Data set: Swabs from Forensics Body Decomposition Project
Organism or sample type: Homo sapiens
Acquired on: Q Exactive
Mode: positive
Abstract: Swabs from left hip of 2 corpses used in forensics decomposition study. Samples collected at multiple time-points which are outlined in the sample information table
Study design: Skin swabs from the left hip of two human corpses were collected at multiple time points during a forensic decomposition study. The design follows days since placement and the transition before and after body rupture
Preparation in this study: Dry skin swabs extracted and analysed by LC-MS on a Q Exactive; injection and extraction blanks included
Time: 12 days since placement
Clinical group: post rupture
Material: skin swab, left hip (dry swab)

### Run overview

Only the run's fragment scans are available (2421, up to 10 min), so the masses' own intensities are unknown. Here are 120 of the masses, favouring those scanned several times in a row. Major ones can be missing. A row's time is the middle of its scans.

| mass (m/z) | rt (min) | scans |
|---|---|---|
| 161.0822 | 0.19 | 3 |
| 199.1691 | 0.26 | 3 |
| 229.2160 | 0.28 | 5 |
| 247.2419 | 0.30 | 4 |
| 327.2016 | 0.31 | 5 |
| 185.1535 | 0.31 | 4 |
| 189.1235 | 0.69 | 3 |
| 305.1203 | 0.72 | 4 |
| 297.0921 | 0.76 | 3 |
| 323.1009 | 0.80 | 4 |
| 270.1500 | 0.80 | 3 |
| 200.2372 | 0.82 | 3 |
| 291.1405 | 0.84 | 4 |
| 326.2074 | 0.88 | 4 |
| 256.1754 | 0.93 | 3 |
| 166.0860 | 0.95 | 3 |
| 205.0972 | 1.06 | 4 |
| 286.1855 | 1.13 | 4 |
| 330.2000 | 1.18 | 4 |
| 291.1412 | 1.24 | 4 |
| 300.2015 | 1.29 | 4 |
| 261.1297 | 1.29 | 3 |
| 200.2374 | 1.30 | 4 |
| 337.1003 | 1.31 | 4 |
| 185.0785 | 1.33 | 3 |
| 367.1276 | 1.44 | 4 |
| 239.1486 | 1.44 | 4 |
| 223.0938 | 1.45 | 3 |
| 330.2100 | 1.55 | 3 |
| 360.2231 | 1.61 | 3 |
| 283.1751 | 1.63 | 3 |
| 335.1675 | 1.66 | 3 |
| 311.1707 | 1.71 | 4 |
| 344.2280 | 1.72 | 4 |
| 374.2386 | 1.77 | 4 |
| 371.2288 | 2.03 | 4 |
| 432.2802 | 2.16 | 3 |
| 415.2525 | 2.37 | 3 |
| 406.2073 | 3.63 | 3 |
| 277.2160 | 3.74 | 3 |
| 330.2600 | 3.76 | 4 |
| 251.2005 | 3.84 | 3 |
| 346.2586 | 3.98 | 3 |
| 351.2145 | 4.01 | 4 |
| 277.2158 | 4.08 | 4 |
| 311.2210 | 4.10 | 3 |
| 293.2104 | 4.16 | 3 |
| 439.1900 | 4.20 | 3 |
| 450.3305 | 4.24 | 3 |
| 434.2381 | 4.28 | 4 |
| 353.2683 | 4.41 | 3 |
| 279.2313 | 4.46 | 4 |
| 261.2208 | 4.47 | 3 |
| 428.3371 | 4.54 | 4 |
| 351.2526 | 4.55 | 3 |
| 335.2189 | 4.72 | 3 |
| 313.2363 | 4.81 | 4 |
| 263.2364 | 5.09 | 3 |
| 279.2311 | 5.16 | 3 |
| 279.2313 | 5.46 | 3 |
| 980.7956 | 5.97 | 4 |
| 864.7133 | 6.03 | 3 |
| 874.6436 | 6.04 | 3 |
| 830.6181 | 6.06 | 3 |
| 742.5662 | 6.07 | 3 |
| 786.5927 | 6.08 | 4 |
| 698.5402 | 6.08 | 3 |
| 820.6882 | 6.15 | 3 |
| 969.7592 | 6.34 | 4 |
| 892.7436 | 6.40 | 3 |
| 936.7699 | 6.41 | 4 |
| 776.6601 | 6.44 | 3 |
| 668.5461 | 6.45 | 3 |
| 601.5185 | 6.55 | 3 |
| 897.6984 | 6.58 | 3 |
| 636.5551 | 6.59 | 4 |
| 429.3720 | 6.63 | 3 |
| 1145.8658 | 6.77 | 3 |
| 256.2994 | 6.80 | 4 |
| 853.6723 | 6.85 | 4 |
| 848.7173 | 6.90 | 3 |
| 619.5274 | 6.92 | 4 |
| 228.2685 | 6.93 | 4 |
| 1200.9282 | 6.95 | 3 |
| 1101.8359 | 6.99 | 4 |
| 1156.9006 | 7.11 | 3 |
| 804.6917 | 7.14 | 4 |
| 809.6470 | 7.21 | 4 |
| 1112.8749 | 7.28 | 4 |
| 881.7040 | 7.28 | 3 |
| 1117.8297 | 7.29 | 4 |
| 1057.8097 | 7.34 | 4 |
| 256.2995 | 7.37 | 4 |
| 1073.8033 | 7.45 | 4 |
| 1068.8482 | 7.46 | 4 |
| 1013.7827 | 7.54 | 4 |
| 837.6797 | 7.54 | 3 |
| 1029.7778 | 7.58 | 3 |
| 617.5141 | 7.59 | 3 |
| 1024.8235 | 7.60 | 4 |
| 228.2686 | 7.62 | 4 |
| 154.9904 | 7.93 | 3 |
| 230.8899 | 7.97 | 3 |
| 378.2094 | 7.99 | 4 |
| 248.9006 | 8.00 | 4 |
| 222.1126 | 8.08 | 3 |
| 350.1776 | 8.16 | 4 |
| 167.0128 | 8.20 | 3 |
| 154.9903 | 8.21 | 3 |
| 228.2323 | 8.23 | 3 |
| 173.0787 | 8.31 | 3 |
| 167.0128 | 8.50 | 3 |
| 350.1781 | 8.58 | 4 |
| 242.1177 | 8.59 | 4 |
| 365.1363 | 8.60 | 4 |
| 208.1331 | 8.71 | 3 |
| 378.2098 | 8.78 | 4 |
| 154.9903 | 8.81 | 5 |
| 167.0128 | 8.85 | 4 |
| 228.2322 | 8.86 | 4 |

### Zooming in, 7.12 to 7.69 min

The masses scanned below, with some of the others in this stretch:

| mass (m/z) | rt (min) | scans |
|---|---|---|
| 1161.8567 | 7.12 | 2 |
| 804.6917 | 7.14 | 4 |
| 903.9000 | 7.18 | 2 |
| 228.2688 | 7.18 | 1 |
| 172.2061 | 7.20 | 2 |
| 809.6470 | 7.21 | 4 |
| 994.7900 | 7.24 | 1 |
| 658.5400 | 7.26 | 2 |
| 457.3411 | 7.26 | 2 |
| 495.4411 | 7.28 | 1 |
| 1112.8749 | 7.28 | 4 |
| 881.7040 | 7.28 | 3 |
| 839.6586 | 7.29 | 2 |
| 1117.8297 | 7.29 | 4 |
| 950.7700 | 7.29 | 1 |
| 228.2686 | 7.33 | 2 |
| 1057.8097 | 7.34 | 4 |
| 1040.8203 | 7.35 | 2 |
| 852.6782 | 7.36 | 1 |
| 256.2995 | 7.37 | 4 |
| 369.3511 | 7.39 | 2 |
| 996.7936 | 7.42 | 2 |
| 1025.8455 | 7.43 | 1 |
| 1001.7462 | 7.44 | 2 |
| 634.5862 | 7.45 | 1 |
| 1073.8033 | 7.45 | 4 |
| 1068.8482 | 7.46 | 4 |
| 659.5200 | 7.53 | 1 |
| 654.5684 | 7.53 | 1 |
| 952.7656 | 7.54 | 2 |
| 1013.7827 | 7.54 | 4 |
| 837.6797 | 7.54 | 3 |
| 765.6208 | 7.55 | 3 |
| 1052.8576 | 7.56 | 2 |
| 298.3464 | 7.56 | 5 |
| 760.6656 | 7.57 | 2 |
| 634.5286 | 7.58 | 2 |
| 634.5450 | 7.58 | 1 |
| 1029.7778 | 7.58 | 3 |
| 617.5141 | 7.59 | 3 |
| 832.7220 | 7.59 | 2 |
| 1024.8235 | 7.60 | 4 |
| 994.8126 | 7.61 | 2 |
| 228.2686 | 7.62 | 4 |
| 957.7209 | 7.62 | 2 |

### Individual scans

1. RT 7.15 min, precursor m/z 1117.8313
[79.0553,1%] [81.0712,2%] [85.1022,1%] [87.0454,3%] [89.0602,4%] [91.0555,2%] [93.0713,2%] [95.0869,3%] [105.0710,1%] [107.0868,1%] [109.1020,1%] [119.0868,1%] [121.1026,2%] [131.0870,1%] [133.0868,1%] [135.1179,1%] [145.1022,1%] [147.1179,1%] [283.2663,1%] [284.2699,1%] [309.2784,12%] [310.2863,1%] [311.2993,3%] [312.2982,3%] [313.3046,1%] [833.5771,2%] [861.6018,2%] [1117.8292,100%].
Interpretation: Low-mass fragments fit 147.1179 C11H15+, 145.1022 C11H13+, 135.1179 C10H15+, 109.1020 C8H13+, 89.0602 C4H9O2+. No confident formula. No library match.

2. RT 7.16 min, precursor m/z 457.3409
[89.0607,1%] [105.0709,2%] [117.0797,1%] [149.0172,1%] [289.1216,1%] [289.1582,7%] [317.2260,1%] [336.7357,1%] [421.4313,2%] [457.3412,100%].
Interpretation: Best ion formula, uncertain: C24H51NaO4P+.

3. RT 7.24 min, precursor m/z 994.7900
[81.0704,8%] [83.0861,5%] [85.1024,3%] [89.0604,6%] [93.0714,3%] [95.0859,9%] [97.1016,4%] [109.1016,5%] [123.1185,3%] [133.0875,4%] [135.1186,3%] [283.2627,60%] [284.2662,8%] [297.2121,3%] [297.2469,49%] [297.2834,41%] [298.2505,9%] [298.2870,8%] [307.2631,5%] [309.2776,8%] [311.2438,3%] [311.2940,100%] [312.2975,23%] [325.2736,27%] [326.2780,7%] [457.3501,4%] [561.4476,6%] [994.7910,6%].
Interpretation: Low-mass fragments fit 95.0859 C7H11+, 89.0604 C4H9O2+, 81.0704 C6H9+. No confident formula. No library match.

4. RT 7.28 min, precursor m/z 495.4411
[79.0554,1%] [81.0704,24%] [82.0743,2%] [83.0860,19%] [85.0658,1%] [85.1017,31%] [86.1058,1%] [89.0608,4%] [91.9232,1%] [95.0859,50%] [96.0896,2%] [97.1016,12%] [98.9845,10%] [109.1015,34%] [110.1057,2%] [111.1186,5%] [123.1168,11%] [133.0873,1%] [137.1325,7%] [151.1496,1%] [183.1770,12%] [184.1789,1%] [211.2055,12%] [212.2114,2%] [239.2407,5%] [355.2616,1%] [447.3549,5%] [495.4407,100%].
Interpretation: Best ion formula, uncertain: C31H59O4+.
Peak assignments:
- 81.0704 C6H9+
- 83.0860 C6H11+
- 85.1017 C6H13+
- 95.0859 C7H11+
- 97.1016 C7H13+
- 109.1015 C8H13+
- 123.1168 C9H15+
- 137.1325 C10H17+
- 211.2055 C14H27O+
- 495.4407 C31H59O4+ (precursor)

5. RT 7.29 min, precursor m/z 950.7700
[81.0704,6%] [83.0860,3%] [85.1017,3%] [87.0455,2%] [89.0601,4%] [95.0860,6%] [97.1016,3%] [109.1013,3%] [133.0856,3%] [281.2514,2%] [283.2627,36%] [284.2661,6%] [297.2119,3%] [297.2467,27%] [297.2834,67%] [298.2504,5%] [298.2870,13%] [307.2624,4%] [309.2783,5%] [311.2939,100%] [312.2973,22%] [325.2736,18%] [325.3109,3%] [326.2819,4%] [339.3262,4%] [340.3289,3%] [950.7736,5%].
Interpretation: Low-mass fragments fit 95.0860 C7H11+, 81.0704 C6H9+. No confident formula. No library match.

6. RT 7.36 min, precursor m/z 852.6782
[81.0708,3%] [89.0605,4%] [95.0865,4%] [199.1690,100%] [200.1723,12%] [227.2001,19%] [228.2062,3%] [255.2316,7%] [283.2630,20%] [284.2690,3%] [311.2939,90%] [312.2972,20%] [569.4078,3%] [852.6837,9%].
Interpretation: Tentatively CCCCCCCCCCCCCCCCCC(=O)OCCOCCOCCOCCOCCOCCOCCOCCOCCOC(=O)CCCCCCCCC or a related isomer (C46H90O12, [M+NH4]+).
Peak assignments:
- 95.0865 C7H11+
- 199.1690 C12H23O2+
- 227.2001 C14H27O2+
- 255.2316 C16H31O2+
- 283.2630 C18H35O2+
- 311.2939 C20H39O2+
- 852.6837 C46H94NO12+ (precursor)

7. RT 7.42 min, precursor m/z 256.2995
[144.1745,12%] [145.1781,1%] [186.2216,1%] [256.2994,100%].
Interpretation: The ion is C17H38N+.
Peak assignments:
- 144.1745 C9H22N+
- 186.2216 C12H28N+ (loss of C5H10)
- 256.2994 C17H38N+ (precursor)

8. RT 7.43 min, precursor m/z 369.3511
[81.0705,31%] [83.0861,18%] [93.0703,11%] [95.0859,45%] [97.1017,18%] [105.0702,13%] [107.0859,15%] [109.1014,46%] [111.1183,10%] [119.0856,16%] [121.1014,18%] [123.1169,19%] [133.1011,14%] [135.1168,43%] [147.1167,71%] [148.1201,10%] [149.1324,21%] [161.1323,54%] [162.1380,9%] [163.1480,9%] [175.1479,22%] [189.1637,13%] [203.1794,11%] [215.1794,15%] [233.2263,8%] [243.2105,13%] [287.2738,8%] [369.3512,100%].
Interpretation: The ion is C27H45+.
Peak assignments:
- 81.0705 C6H9+
- 83.0861 C6H11+
- 93.0703 C7H9+
- 95.0859 C7H11+
- 97.1017 C7H13+
- 105.0702 C8H9+
- 107.0859 C8H11+
- 109.1014 C8H13+
- 119.0856 C9H11+
- 123.1169 C9H15+
- 135.1168 C10H15+
- 147.1167 C11H15+
- 149.1324 C11H17+
- 161.1323 C12H17+
- 163.1480 C12H19+
- 175.1479 C13H19+
- 189.1637 C14H21+
- 203.1794 C15H23+
- 215.1794 C16H23+
- 233.2263 C17H29+
- 243.2105 C18H27+
- 287.2738 C21H35+ (loss of C6H10)
- 369.3512 C27H45+ (precursor)

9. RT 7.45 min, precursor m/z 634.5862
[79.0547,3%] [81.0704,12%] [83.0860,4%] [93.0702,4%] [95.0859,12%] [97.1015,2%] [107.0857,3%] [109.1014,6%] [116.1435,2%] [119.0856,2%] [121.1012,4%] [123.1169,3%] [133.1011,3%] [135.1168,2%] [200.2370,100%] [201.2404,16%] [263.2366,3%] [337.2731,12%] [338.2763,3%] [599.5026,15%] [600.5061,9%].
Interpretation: Low-mass fragments fit 109.1014 C8H13+, 95.0859 C7H11+, 81.0704 C6H9+. No confident formula. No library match.

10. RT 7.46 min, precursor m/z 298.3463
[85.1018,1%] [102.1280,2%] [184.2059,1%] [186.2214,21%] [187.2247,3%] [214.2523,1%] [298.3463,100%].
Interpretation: The ion is C20H44N+.
Peak assignments:
- 102.1280 C6H16N+
- 186.2214 C12H28N+
- 298.3463 C20H44N+ (precursor)

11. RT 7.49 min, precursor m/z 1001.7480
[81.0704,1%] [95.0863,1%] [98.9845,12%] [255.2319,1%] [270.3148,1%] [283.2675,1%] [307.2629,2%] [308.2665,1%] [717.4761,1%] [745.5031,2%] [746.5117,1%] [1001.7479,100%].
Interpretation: Low-mass fragments fit 95.0863 C7H11+, 81.0704 C6H9+. No confident formula. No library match.

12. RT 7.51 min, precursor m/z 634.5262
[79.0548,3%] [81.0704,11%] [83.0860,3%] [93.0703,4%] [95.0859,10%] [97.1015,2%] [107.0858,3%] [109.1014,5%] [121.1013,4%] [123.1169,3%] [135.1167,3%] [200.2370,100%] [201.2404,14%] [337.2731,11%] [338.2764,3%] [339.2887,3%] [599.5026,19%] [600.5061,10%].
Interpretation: Low-mass fragments fit 109.1014 C8H13+, 95.0859 C7H11+, 81.0704 C6H9+. No confident formula. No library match.

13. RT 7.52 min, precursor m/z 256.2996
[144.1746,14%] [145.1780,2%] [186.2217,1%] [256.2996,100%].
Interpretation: The ion is C17H38N+.
Peak assignments:
- 144.1746 C9H22N+
- 186.2217 C12H28N+ (loss of C5H10)
- 256.2996 C17H38N+ (precursor)

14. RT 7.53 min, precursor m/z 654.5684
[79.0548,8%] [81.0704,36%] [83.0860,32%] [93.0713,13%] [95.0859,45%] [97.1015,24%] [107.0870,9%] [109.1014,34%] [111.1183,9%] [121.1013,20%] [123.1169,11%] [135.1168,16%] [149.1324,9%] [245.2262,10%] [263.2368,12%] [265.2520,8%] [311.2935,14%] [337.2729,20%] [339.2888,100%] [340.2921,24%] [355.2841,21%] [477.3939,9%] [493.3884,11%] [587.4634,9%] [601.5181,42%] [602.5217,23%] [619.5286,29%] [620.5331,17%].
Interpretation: Best ion formula, uncertain: C39H76NO6+.
Peak assignments:
- 79.0548 C6H7+
- 81.0704 C6H9+
- 83.0860 C6H11+
- 95.0859 C7H11+
- 97.1015 C7H13+
- 109.1014 C8H13+
- 123.1169 C9H15+
- 135.1168 C10H15+
- 149.1324 C11H17+
- 245.2262 C18H29+
- 263.2368 C18H31O+
- 265.2520 C18H33O+
- 311.2935 C20H39O2+
- 337.2729 C21H37O3+
- 339.2888 C21H39O3+
- 355.2841 C21H39O4+
- 601.5181 C39H69O4+ (loss of 2 H2O + NH3)
- 619.5286 C39H71O5+ (loss of H2O + NH3)

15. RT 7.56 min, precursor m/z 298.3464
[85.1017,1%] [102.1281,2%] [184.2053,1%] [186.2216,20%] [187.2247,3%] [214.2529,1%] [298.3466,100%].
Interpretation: The ion is C20H44N+.
Peak assignments:
- 102.1281 C6H16N+
- 186.2216 C12H28N+
- 298.3466 C20H44N+ (precursor)

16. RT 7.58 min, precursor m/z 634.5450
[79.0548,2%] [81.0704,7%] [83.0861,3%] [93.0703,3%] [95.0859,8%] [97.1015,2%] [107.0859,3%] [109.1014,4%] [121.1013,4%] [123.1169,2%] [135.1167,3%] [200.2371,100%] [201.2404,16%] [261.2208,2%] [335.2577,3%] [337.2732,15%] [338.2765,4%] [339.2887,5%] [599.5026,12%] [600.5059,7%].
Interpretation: Low-mass fragments fit 95.0859 C7H11+, 81.0704 C6H9+. No confident formula. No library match.

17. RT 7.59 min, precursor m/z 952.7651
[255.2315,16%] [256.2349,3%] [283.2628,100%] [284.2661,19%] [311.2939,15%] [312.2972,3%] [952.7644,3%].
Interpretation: Ion C52H106NO13+, likely [M+NH4]+ of C52H102O13; structure open. Class: Glycerolipids.
Candidates for C52H102O13 [M+NH4]+, with the chance of each:
- CCCCCCCCCCCCCCCC(=O)OCCOCCOCCOCCOCCOCCOCCOCCOCCOCCOC(=O)CCCCCCCCCCCCCCC (45%)
- CCCCCCCCCCCCCCCCCC(=O)OCCOCCOCCOCCOCCOCCOCCOCCOCCOCCOC(=O)CCCCCCCCCCCCC (in silico) (6%)
- other (49%)
Peak assignments:
- 255.2315 C16H31O2+
- 283.2628 C18H35O2+
- 311.2939 C20H39O2+
- 952.7644 C52H106NO13+ (precursor)

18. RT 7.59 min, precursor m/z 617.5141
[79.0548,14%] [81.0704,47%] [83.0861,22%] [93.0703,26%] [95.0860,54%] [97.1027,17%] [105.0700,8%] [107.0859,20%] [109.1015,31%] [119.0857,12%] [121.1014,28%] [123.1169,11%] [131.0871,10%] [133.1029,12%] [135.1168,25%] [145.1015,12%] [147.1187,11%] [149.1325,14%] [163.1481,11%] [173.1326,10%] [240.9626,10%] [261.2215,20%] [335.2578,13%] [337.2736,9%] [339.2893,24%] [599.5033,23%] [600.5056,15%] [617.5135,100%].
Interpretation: Best ion formula, uncertain: C39H69O5+.
Peak assignments:
- 79.0548 C6H7+
- 81.0704 C6H9+
- 83.0861 C6H11+
- 93.0703 C7H9+
- 95.0860 C7H11+
- 105.0700 C8H9+
- 107.0859 C8H11+
- 109.1015 C8H13+
- 119.0857 C9H11+
- 123.1169 C9H15+
- 135.1168 C10H15+
- 145.1015 C11H13+
- 149.1325 C11H17+
- 163.1481 C12H19+
- 173.1326 C13H17+
- 261.2215 C18H29O+
- 335.2578 C21H35O3+
- 337.2736 C21H37O3+
- 339.2893 C21H39O3+
- 599.5033 C39H67O4+ (loss of H2O)
- 617.5135 C39H69O5+ (precursor)

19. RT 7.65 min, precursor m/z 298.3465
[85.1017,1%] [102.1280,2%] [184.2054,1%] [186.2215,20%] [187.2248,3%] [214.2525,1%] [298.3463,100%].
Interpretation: The ion is C20H44N+. Class: Organonitrogen compounds.
Peak assignments:
- 102.1280 C6H16N+
- 186.2215 C12H28N+
- 298.3463 C20H44N+ (precursor)

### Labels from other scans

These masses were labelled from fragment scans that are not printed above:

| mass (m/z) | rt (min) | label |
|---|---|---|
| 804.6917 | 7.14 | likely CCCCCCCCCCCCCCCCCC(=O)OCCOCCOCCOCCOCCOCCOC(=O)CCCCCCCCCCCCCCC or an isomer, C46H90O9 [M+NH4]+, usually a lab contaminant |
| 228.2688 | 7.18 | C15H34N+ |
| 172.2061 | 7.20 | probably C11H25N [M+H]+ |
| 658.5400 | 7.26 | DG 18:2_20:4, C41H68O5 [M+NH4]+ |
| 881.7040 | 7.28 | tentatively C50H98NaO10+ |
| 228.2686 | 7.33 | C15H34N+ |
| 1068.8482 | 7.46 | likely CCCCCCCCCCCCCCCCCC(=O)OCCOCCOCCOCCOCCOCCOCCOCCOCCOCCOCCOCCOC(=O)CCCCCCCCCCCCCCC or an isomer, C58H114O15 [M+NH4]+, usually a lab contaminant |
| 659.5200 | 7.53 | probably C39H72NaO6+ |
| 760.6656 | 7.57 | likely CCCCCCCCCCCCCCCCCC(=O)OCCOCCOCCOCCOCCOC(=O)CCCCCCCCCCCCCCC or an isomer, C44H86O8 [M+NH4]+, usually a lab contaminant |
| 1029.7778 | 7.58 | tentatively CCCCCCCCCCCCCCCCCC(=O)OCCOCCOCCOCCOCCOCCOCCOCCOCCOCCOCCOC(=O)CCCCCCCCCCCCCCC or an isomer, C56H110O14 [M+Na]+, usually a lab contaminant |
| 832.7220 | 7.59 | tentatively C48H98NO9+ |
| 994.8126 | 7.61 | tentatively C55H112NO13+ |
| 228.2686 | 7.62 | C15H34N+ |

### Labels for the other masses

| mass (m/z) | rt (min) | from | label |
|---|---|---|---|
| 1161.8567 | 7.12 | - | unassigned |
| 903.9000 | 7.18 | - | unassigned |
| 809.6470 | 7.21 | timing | probably [M+Na]+ of the molecule that gives 804.6917 (C46H90O9), usually a lab contaminant |
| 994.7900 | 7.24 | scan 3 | unassigned |
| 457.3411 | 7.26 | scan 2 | tentatively C24H51NaO4P+ |
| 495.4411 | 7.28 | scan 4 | tentatively C31H59O4+ |
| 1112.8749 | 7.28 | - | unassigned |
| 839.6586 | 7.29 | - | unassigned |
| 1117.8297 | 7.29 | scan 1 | unassigned |
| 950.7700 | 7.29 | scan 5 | unassigned |
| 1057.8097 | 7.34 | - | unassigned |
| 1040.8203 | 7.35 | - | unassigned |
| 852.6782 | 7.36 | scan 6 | tentatively CCCCCCCCCCCCCCCCCC(=O)OCCOCCOCCOCCOCCOCCOCCOCCOCCOC(=O)CCCCCCCCC or an isomer, C46H90O12 [M+NH4]+, usually a lab contaminant |
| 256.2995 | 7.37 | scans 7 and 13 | C17H38N+ |
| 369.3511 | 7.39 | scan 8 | C27H45+ |
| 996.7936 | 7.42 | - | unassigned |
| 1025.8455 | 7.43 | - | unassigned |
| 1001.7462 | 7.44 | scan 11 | unassigned |
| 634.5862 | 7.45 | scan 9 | unassigned |
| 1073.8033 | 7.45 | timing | probably [M+Na]+ of the molecule that gives 1068.8482 (C58H114O15), usually a lab contaminant |
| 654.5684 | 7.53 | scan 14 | tentatively C39H76NO6+ |
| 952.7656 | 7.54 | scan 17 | probably C52H102O13 [M+NH4]+ |
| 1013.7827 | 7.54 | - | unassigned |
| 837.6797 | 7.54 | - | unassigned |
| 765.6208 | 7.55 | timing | probably [M+Na]+ of the molecule that gives 760.6656 (C44H86O8), usually a lab contaminant |
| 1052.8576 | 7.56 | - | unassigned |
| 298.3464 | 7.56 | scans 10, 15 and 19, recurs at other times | C20H44N+ (perhaps background, or a peak's tail) |
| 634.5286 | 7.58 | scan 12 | unassigned |
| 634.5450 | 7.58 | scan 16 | unassigned |
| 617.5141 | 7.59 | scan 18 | tentatively C39H69O5+ |
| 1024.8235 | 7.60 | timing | probably [M+NH4]+ of the molecule that gives 1029.7778 (C56H110O14), usually a lab contaminant |
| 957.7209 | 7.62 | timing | probably [M+Na]+ of the molecule that gives 952.7656 (C52H102O13) |

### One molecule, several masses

- At 7.14 min, 2 masses probably come from one molecule, likely CCCCCCCCCCCCCCCCCC(=O)OCCOCCOCCOCCOCCOCCOC(=O)CCCCCCCCCCCCCCC or an isomer (C46H90O9), usually a lab contaminant: 804.6917 [M+NH4]+ and 809.6470 [M+Na]+.
- At 7.46 min, 2 masses probably come from one molecule, likely CCCCCCCCCCCCCCCCCC(=O)OCCOCCOCCOCCOCCOCCOCCOCCOCCOCCOCCOCCOC(=O)CCCCCCCCCCCCCCC or an isomer (C58H114O15), usually a lab contaminant: 1068.8482 [M+NH4]+ and 1073.8033 [M+Na]+.
- At 7.54 min, 2 masses probably come from one molecule, C52H102O13: 952.7656 [M+NH4]+ and 957.7209 [M+Na]+.
- At 7.57 min, 2 masses probably come from one molecule, likely CCCCCCCCCCCCCCCCCC(=O)OCCOCCOCCOCCOCCOC(=O)CCCCCCCCCCCCCCC or an isomer (C44H86O8), usually a lab contaminant: 760.6656 [M+NH4]+ and 765.6208 [M+Na]+.
- At 7.58 min, 2 masses probably come from one molecule, tentatively CCCCCCCCCCCCCCCCCC(=O)OCCOCCOCCOCCOCCOCCOCCOCCOCCOCCOCCOC(=O)CCCCCCCCCCCCCCC or an isomer (C56H110O14), usually a lab contaminant: 1029.7778 [M+Na]+ and 1024.8235 [M+NH4]+.